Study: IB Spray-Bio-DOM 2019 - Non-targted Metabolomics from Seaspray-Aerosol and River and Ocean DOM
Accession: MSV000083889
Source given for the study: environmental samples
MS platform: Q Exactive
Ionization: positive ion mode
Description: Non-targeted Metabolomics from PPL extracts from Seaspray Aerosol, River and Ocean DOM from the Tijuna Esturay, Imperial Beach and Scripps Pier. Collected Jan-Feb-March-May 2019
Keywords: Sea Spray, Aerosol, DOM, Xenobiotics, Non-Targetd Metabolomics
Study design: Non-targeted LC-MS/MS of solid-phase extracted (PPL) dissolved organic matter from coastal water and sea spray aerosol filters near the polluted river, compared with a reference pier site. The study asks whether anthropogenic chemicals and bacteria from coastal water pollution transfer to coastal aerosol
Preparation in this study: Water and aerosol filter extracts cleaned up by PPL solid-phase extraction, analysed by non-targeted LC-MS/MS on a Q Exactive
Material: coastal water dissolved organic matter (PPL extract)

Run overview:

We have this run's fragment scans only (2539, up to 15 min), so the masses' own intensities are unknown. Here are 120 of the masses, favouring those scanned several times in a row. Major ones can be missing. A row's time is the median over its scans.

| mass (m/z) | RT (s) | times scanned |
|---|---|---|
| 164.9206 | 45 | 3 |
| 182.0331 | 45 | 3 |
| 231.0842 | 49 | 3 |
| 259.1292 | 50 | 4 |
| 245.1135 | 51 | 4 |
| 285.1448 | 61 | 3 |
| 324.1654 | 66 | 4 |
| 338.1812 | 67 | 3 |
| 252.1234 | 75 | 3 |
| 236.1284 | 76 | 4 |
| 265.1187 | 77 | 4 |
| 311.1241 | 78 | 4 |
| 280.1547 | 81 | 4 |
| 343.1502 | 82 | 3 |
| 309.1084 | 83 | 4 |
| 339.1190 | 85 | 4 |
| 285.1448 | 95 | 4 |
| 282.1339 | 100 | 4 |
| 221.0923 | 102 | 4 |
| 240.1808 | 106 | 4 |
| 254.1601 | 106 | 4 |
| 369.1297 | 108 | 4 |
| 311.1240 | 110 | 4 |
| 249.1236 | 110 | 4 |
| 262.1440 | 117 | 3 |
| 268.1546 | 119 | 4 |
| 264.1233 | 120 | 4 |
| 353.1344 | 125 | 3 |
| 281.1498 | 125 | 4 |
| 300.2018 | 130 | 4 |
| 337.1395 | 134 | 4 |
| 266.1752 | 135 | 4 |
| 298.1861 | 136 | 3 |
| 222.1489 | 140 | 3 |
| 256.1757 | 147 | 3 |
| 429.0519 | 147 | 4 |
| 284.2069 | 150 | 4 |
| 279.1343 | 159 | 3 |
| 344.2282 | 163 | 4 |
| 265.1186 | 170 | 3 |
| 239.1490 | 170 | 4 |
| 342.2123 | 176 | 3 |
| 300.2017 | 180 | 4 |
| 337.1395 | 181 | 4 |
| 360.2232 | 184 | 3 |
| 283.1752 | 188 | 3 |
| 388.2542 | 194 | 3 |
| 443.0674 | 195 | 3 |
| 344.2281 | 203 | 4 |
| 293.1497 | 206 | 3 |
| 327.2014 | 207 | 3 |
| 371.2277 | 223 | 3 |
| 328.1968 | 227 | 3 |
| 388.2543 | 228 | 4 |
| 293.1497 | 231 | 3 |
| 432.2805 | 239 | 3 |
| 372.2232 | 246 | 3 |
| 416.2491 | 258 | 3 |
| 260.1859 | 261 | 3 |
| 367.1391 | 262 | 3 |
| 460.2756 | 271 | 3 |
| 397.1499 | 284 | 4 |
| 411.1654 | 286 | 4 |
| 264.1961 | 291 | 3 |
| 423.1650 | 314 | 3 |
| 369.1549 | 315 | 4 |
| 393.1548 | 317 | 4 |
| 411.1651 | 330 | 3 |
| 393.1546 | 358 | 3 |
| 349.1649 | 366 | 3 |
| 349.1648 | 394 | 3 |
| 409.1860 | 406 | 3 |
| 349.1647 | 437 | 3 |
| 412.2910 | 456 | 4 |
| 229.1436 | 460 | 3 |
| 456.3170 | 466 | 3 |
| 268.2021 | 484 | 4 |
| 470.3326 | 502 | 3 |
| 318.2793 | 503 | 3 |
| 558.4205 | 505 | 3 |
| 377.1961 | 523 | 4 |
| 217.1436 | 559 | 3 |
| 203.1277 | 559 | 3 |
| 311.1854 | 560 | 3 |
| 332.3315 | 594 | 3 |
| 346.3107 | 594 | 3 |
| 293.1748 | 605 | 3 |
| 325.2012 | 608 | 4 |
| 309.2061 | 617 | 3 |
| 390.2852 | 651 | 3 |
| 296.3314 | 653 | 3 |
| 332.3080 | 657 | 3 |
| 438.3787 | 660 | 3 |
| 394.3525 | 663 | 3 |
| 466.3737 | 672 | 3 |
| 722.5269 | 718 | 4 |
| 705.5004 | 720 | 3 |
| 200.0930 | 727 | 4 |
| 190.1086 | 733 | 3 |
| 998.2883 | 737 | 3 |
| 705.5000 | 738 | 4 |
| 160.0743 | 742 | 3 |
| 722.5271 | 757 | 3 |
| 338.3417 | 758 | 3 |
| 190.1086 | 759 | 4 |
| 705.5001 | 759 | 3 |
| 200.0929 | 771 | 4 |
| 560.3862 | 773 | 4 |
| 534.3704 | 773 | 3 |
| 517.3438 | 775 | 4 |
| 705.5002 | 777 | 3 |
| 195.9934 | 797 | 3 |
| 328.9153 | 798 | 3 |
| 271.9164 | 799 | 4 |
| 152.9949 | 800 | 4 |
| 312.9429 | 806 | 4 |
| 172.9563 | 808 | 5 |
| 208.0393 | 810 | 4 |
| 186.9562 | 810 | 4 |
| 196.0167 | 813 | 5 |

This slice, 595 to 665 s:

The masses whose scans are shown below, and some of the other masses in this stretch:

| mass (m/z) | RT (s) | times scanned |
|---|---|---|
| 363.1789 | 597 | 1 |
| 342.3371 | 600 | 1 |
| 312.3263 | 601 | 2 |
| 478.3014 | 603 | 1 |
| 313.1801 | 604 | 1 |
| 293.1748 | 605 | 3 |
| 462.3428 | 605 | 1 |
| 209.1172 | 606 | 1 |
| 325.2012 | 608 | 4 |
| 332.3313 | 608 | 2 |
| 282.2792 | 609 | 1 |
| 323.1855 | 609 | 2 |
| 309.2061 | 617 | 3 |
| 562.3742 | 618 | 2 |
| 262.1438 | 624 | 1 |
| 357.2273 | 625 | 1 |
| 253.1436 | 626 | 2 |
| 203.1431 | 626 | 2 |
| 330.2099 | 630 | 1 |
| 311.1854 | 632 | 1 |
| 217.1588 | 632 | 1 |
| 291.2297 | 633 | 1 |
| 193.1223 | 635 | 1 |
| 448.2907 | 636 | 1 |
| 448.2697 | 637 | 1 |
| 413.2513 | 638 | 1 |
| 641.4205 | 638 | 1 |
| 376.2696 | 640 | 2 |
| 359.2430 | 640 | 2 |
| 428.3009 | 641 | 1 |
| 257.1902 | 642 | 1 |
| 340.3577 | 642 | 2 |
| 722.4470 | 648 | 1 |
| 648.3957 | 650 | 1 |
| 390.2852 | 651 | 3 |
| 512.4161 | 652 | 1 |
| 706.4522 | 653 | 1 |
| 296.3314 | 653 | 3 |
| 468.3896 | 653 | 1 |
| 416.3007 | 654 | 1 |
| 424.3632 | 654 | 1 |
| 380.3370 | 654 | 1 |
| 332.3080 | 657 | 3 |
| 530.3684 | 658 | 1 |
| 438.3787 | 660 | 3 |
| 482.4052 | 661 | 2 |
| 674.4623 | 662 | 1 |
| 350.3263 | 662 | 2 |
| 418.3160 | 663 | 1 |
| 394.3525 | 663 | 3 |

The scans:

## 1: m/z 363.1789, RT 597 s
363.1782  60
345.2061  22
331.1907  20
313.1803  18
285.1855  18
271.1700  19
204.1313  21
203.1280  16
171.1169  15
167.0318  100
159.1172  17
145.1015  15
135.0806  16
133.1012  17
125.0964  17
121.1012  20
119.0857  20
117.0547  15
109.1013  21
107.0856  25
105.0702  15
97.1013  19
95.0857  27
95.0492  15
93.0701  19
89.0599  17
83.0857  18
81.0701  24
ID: Small ions: 171.1169 C13H15+, 159.1172 C12H15+, 145.1015 C11H13+, 135.0806 C9H11O+, 133.1012 C10H13+, 125.0964 C8H13O+, 121.1012 C9H13+, 119.0857 C9H11+, 117.0547 C5H9O3+, 109.1013 C8H13+, 107.0856 C8H11+, 105.0702 C8H9+, 97.1013 C7H13+, 95.0857 C7H11+, 95.0492 C6H7O+, 93.0701 C7H9+, 89.0599 C4H9O2+, 83.0857 C6H11+, 81.0701 C6H9+. Often a marker: 89.0599 (polyethylene glycol unit); isomers are possible.

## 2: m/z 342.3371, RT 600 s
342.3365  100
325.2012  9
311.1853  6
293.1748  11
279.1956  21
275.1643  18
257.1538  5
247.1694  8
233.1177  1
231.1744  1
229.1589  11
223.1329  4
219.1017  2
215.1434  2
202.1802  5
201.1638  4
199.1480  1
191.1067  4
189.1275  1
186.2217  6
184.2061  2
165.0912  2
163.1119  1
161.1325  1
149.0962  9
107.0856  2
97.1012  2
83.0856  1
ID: The ion is C21H44NO2+. A better scan would help confirm this.

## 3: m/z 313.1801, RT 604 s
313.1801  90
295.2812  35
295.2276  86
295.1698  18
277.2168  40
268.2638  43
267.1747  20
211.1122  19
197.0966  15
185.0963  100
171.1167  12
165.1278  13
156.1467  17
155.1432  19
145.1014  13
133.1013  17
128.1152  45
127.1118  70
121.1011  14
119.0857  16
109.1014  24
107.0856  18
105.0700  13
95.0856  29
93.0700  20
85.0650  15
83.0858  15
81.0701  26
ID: Tentative composition C20H25O3+.
Peak formulas, by exact mass:
313.1801 C20H25O3+ precursor
295.1698 C20H23O2+
267.1747 C19H23O+
211.1122 C15H15O+
197.0966 C14H13O+
185.0963 C13H13O+
171.1167 C13H15+
165.1278 C11H17O+
155.1432 C10H19O+
145.1014 C11H13+
133.1013 C10H13+
127.1118 C8H15O+
121.1011 C9H13+
119.0857 C9H11+
109.1014 C8H13+
107.0856 C8H11+
105.0700 C8H9+
95.0856 C7H11+
93.0700 C7H9+
85.0650 C5H9O+
83.0858 C6H11+
81.0701 C6H9+

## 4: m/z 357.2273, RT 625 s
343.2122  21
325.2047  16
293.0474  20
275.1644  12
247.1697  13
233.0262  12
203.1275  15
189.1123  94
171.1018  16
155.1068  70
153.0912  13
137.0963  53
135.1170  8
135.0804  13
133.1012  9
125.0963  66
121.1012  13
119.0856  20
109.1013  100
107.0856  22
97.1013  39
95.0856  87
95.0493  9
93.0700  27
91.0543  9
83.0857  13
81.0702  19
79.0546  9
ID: Ion C19H33O6+, likely [M+H]+ of C19H32O6; structure open.
Peak formulas, by exact mass:
343.2122 C18H31O6+
275.1644 C17H23O3+
247.1697 C16H23O2+
203.1275 C10H19O4+
189.1123 C9H17O4+
171.1018 C9H15O3+
155.1068 C9H15O2+
153.0912 C9H13O2+
137.0963 C9H13O+
135.1170 C10H15+
135.0804 C9H11O+
133.1012 C10H13+
125.0963 C8H13O+
121.1012 C9H13+
119.0856 C9H11+
109.1013 C8H13+
107.0856 C8H11+
97.1013 C7H13+
95.0856 C7H11+
95.0493 C6H7O+
93.0700 C7H9+
91.0543 C7H7+
83.0857 C6H11+
81.0702 C6H9+
79.0546 C6H7+

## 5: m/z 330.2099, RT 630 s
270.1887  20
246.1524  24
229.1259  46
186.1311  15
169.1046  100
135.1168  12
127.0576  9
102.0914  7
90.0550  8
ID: Ion C17H32NO3S+, likely [M+H]+ of C17H31NO3S; structure open. Likely class: Carboxylic acids and derivatives.
Peak formulas, by exact mass:
270.1887 C15H28NOS+
246.1524 C12H24NO2S+
229.1259 C12H21O2S+
186.1311 C10H20NS+
169.1046 C10H17S+
135.1168 C10H15+
127.0576 C7H11S+
102.0914 C5H12NO+
90.0550 C3H8NO2+

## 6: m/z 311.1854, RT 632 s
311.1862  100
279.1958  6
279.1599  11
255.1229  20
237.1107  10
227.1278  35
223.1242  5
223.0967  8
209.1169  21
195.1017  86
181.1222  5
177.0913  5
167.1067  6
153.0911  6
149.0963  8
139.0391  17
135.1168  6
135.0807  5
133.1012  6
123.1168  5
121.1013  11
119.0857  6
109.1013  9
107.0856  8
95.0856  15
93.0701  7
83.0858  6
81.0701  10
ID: The ion is C17H27O5+.
Peak formulas, by exact mass:
311.1862 C17H27O5+ precursor
279.1599 C16H23O4+
255.1229 C13H19O5+
227.1278 C12H19O4+
223.0967 C12H15O4+
209.1169 C12H17O3+
195.1017 C11H15O3+
181.1222 C11H17O2+
177.0913 C11H13O2+
167.1067 C10H15O2+
153.0911 C9H13O2+
149.0963 C10H13O+
139.0391 C7H7O3+
135.1168 C10H15+
135.0807 C9H11O+
133.1012 C10H13+
123.1168 C9H15+
121.1013 C9H13+
119.0857 C9H11+
109.1013 C8H13+
107.0856 C8H11+
95.0856 C7H11+
93.0701 C7H9+
83.0858 C6H11+
81.0701 C6H9+

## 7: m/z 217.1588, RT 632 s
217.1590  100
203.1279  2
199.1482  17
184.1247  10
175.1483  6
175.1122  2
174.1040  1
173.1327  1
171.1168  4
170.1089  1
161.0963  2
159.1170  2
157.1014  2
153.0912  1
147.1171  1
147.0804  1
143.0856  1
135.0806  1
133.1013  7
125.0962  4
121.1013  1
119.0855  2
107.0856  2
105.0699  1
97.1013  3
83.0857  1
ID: The ion is C15H21O+.
Peak formulas, by exact mass:
217.1590 C15H21O+ precursor
199.1482 C15H19+
184.1247 C14H16+•
175.1483 C13H19+
175.1122 C12H15O+
173.1327 C13H17+
171.1168 C13H15+
161.0963 C11H13O+
159.1170 C12H15+
157.1014 C12H13+
147.1171 C11H15+
147.0804 C10H11O+
143.0856 C11H11+
135.0806 C9H11O+
133.1013 C10H13+
125.0962 C8H13O+
121.1013 C9H13+
119.0855 C9H11+
107.0856 C8H11+
105.0699 C8H9+
97.1013 C7H13+
83.0857 C6H11+

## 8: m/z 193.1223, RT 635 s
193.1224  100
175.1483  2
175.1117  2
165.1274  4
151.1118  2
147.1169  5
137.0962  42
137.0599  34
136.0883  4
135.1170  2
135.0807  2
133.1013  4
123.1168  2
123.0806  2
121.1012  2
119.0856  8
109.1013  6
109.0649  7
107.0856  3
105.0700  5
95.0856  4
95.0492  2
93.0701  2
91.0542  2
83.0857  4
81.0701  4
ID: The ion is C12H17O2+.
Peak formulas, by exact mass:
193.1224 C12H17O2+ precursor
175.1117 C12H15O+
165.1274 C11H17O+
151.1118 C10H15O+
147.1169 C11H15+
137.0962 C9H13O+
137.0599 C8H9O2+
135.1170 C10H15+
135.0807 C9H11O+
133.1013 C10H13+
123.1168 C9H15+
123.0806 C8H11O+
121.1012 C9H13+
119.0856 C9H11+
109.1013 C8H13+
109.0649 C7H9O+
107.0856 C8H11+
105.0700 C8H9+
95.0856 C7H11+
95.0492 C6H7O+
93.0701 C7H9+
91.0542 C7H7+
83.0857 C6H11+
81.0701 C6H9+

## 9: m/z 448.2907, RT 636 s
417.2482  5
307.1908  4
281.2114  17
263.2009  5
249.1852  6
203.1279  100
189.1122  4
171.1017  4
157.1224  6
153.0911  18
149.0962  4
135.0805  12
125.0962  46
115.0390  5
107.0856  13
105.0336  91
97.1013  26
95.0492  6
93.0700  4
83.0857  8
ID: Tentative composition C22H42NO8+.
Peak formulas, by exact mass:
417.2482 C21H37O8+
281.2114 C17H29O3+
203.1279 C10H19O4+
189.1122 C9H17O4+
171.1017 C9H15O3+
157.1224 C9H17O2+
153.0911 C9H13O2+
149.0962 C10H13O+
135.0805 C9H11O+
125.0962 C8H13O+
115.0390 C5H7O3+
107.0856 C8H11+
105.0336 C7H5O+
97.1013 C7H13+
95.0492 C6H7O+
93.0700 C7H9+
83.0857 C6H11+

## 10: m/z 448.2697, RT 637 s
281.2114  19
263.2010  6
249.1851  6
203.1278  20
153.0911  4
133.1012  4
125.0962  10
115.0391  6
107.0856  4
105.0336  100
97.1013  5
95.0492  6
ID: The ion is C25H38NO6+.
Peak formulas, by exact mass:
281.2114 C17H29O3+
263.2010 C17H27O2+
249.1851 C16H25O2+
203.1278 C10H19O4+
153.0911 C9H13O2+
133.1012 C10H13+
125.0962 C8H13O+
115.0391 C5H7O3+
107.0856 C8H11+
105.0336 C7H5O+
97.1013 C7H13+
95.0492 C6H7O+

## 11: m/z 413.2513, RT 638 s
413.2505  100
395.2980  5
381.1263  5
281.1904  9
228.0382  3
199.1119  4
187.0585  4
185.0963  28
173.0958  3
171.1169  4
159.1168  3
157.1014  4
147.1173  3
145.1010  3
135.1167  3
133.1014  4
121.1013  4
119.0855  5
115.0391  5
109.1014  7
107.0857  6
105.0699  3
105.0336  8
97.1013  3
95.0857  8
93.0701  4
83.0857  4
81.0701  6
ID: Tentative composition C20H38NaO7+. Another ion of the same compound would help confirm this.
Peak formulas, by exact mass:
413.2505 C20H38NaO7+ precursor
199.1119 C14H15O+
187.0585 C6H12NaO5+
185.0963 C13H13O+
173.0958 C12H13O+
171.1169 C13H15+
159.1168 C12H15+
157.1014 C12H13+
147.1173 C11H15+
145.1010 C11H13+
135.1167 C10H15+
133.1014 C10H13+
121.1013 C9H13+
119.0855 C9H11+
115.0391 C5H7O3+
109.1014 C8H13+
107.0857 C8H11+
105.0699 C8H9+
105.0336 C7H5O+
97.1013 C7H13+
95.0857 C7H11+
93.0701 C7H9+
83.0857 C6H11+
81.0701 C6H9+

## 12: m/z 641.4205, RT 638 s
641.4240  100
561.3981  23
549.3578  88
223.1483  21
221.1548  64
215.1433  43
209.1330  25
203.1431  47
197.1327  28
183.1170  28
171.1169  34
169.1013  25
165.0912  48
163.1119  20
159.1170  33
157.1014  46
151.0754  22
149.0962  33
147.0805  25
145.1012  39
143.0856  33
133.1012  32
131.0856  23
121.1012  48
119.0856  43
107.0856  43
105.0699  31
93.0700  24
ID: The ion is C42H57O5+. Likely class: Prenol lipids.
Chance of each structure for C42H58O6 [M+H-H2O]+:
0.23 Fucoxanthin, CC(=O)OC1CC(C)(C)C(=C=CC(C)=CC=CC(C)=CC=CC=C(C)C=CC=C(C)C(=O)CC23OC2(C)CC(O)CC3(C)C)C(C)(O)C1
0.77 other
Peak formulas, by exact mass:
641.4240 C42H57O5+ precursor
549.3578 C35H49O5+
223.1483 C17H19+
215.1433 C15H19O+
209.1330 C16H17+
203.1431 C14H19O+
197.1327 C15H17+
183.1170 C14H15+
171.1169 C13H15+
169.1013 C13H13+
165.0912 C10H13O2+
163.1119 C11H15O+
159.1170 C12H15+
157.1014 C12H13+
151.0754 C9H11O2+
149.0962 C10H13O+
147.0805 C10H11O+
145.1012 C11H13+
143.0856 C11H11+
133.1012 C10H13+
131.0856 C10H11+
121.1012 C9H13+
119.0856 C9H11+
107.0856 C8H11+
105.0699 C8H9+
93.0700 C7H9+

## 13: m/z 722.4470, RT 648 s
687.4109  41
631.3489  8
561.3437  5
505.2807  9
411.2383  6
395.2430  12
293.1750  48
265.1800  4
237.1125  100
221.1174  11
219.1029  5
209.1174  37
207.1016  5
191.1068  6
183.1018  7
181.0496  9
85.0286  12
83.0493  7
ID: Tentative composition C39H64NO11+.
Peak formulas, by exact mass:
687.4109 C39H59O10+
561.3437 C32H49O8+
505.2807 C28H41O8+
411.2383 C22H35O7+
395.2430 C22H35O6+
293.1750 C17H25O4+
265.1800 C16H25O3+
237.1125 C13H17O4+
221.1174 C13H17O3+
209.1174 C12H17O3+
207.1016 C12H15O3+
191.1068 C12H15O2+
183.1018 C10H15O3+
181.0496 C9H9O4+
85.0286 C4H5O2+
83.0493 C5H7O+

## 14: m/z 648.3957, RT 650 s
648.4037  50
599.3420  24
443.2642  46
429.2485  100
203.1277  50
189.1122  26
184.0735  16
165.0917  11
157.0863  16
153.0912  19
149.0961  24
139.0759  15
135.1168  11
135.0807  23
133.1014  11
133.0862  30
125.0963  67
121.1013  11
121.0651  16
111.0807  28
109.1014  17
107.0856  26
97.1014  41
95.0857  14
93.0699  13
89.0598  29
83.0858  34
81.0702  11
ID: Tentative formulas, best first: C32H58NO12+, score 0.76. Under C32H58NO12+: assigned product ions: 599.3420 C31H51O11+, 443.2642 C23H39O8+, 429.2485 C22H37O8+, 203.1277 C10H19O4+, 189.1122 C9H17O4+, 165.0917 C10H13O2+, 157.0863 C8H13O3+, 153.0912 C9H13O2+, 149.0961 C10H13O+, 139.0759 C8H11O2+, 135.1168 C10H15+, 135.0807 C9H11O+, 133.1014 C10H13+, 133.0862 C6H13O3+, 125.0963 C8H13O+, 121.1013 C9H13+, 121.0651 C8H9O+, 111.0807 C7H11O+, 109.1014 C8H13+, 107.0856 C8H11+, 97.1014 C7H13+, 95.0857 C7H11+, 93.0699 C7H9+, 89.0598 C4H9O2+, 83.0858 C6H11+, 81.0702 C6H9+.

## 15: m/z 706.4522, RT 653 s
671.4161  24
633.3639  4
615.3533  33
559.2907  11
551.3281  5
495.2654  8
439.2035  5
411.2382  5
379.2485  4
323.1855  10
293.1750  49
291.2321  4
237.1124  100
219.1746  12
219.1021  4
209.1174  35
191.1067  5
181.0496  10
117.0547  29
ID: Tentative composition C39H64NO10+.
Peak formulas, by exact mass:
671.4161 C39H59O9+
633.3639 C35H53O10+
411.2382 C22H35O7+
379.2485 C22H35O5+
323.1855 C18H27O5+
293.1750 C17H25O4+
291.2321 C19H31O2+
237.1124 C13H17O4+
219.1746 C15H23O+
219.1021 C13H15O3+
209.1174 C12H17O3+
191.1067 C12H15O2+
181.0496 C9H9O4+
117.0547 C5H9O3+

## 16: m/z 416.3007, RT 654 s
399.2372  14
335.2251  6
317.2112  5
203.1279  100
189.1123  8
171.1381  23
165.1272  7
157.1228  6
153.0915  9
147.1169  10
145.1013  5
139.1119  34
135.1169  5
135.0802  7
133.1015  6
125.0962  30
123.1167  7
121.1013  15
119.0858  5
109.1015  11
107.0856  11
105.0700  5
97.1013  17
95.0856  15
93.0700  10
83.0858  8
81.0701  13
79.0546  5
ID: Tentative composition C22H42NO6+.
Peak formulas, by exact mass:
317.2112 C20H29O3+
203.1279 C10H19O4+
189.1123 C9H17O4+
171.1381 C10H19O2+
165.1272 C11H17O+
157.1228 C9H17O2+
153.0915 C9H13O2+
147.1169 C11H15+
145.1013 C11H13+
139.1119 C9H15O+
135.1169 C10H15+
135.0802 C9H11O+
133.1015 C10H13+
125.0962 C8H13O+
123.1167 C9H15+
121.1013 C9H13+
119.0858 C9H11+
109.1015 C8H13+
107.0856 C8H11+
105.0700 C8H9+
97.1013 C7H13+
95.0856 C7H11+
93.0700 C7H9+
83.0858 C6H11+
81.0701 C6H9+
79.0546 C6H7+

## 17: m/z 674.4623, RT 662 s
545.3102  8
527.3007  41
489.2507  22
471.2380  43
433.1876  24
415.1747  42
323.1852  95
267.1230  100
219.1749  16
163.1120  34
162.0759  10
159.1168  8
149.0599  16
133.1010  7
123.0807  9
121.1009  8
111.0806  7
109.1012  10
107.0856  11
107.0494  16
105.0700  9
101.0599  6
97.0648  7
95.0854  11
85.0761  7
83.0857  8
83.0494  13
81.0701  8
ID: Likely CC(C)(C)c1cc(CCC(=O)OCC(CO)(CO)COC(=O)CCc2cc(C(C)(C)C)c(O)c(C(C)(C)C)c2)cc(C(C)(C)C)c1O (C39H60O8, [M+NH4]+). Likely class: Benzene and substituted derivatives.
Chance of each structure for C39H60O8 [M+NH4]+:
0.74 CC(C)(C)c1cc(CCC(=O)OCC(CO)(CO)COC(=O)CCc2cc(C(C)(C)C)c(O)c(C(C)(C)C)c2)cc(C(C)(C)C)c1O
0.26 other
Peak formulas, by exact mass:
545.3102 C31H45O8+
323.1852 C18H27O5+
267.1230 C14H19O5+
219.1749 C15H23O+ (piece *Cc1cc(C(C)(C)C)c(O)c(C(C)(C)C)c1)
163.1120 C11H15O+
162.0759 C6H12NO4+
159.1168 C12H15+
149.0599 C9H9O2+
133.1010 C10H13+
123.0807 C8H11O+
121.1009 C9H13+
111.0806 C7H11O+
109.1012 C8H13+
107.0856 C8H11+
107.0494 C7H7O+ hydroxybenzyl
105.0700 C8H9+
101.0599 C5H9O2+
97.0648 C6H9O+
95.0854 C7H11+
83.0857 C6H11+
83.0494 C5H7O+
81.0701 C6H9+

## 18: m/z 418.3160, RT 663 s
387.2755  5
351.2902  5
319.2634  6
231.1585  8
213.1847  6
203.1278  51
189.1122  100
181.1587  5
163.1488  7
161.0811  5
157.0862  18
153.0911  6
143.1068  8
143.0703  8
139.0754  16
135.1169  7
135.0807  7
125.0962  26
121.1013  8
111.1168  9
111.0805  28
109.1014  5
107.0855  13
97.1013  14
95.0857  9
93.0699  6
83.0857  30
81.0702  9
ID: Ion C22H44NO6+, likely [M+NH4]+ of C22H40O6; structure open.
Peak formulas, by exact mass:
387.2755 C21H39O6+
319.2634 C21H35O2+
231.1585 C12H23O4+
213.1847 C13H25O2+
203.1278 C10H19O4+
189.1122 C9H17O4+
181.1587 C12H21O+
163.1488 C12H19+
161.0811 C7H13O4+
157.0862 C8H13O3+
153.0911 C9H13O2+
143.1068 C8H15O2+
143.0703 C7H11O3+
139.0754 C8H11O2+
135.1169 C10H15+
135.0807 C9H11O+
125.0962 C8H13O+
121.1013 C9H13+
111.1168 C8H15+
111.0805 C7H11O+
109.1014 C8H13+
107.0855 C8H11+
97.1013 C7H13+
95.0857 C7H11+
93.0699 C7H9+
83.0857 C6H11+
81.0702 C6H9+

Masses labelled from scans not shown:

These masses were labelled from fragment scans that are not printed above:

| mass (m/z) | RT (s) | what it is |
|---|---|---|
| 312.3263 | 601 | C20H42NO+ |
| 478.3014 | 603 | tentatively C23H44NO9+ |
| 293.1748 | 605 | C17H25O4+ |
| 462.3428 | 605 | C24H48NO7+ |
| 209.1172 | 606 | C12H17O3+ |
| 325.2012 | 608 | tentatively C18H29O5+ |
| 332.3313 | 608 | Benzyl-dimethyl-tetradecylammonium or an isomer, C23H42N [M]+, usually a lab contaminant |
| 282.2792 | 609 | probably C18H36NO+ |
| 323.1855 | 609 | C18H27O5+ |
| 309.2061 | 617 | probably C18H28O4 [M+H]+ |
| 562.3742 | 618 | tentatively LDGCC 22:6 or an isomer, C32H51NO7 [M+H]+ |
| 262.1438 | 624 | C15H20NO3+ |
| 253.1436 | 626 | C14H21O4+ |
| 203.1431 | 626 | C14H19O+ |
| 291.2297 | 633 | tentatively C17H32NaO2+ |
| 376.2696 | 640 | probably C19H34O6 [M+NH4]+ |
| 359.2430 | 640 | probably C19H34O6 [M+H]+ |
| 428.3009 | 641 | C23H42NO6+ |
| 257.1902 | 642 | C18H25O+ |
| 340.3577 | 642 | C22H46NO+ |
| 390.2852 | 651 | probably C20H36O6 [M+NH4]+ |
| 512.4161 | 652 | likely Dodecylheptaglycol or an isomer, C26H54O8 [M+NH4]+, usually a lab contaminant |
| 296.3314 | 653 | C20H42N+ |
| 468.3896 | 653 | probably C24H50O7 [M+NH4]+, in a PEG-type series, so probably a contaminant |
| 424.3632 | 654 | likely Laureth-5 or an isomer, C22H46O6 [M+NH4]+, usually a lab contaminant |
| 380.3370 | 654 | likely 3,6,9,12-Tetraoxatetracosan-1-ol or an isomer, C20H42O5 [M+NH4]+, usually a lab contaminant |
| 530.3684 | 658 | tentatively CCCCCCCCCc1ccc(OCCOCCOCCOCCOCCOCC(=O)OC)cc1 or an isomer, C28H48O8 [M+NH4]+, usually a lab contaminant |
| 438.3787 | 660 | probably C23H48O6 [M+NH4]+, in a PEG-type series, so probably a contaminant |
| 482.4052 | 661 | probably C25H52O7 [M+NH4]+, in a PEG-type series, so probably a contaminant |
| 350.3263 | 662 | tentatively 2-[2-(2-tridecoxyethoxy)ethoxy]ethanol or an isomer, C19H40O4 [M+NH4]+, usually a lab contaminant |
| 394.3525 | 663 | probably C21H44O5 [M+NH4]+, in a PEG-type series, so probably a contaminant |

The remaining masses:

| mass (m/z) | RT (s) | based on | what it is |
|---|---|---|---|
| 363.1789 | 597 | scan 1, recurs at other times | not assigned (perhaps background, or a peak's tail) |
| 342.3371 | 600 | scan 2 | probably C21H44NO2+ |
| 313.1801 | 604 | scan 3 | tentatively C20H25O3+ |
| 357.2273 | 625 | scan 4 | probably C19H32O6 [M+H]+ |
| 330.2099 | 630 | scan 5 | probably C17H31NO3S [M+H]+ |
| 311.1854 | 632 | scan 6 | C17H27O5+ |
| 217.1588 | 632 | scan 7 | C15H21O+ |
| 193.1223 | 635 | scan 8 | C12H17O2+ |
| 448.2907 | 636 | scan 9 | tentatively C22H42NO8+ |
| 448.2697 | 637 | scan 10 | C25H38NO6+ |
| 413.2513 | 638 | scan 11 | tentatively C20H38NaO7+ |
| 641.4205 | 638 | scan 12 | C42H57O5+ |
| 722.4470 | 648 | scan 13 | tentatively C39H64NO11+ |
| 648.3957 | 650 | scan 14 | not assigned |
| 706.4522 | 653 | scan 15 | tentatively C39H64NO10+ |
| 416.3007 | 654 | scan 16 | tentatively C22H42NO6+ |
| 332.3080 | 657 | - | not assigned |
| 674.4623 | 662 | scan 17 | likely CC(C)(C)c1cc(CCC(=O)OCC(CO)(CO)COC(=O)CCc2cc(C(C)(C)C)c(O)c(C(C)(C)C)c2)cc(C(C)(C)C)c1O, C39H60O8 [M+NH4]+, usually a lab contaminant |
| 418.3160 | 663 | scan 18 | probably C22H40O6 [M+NH4]+ |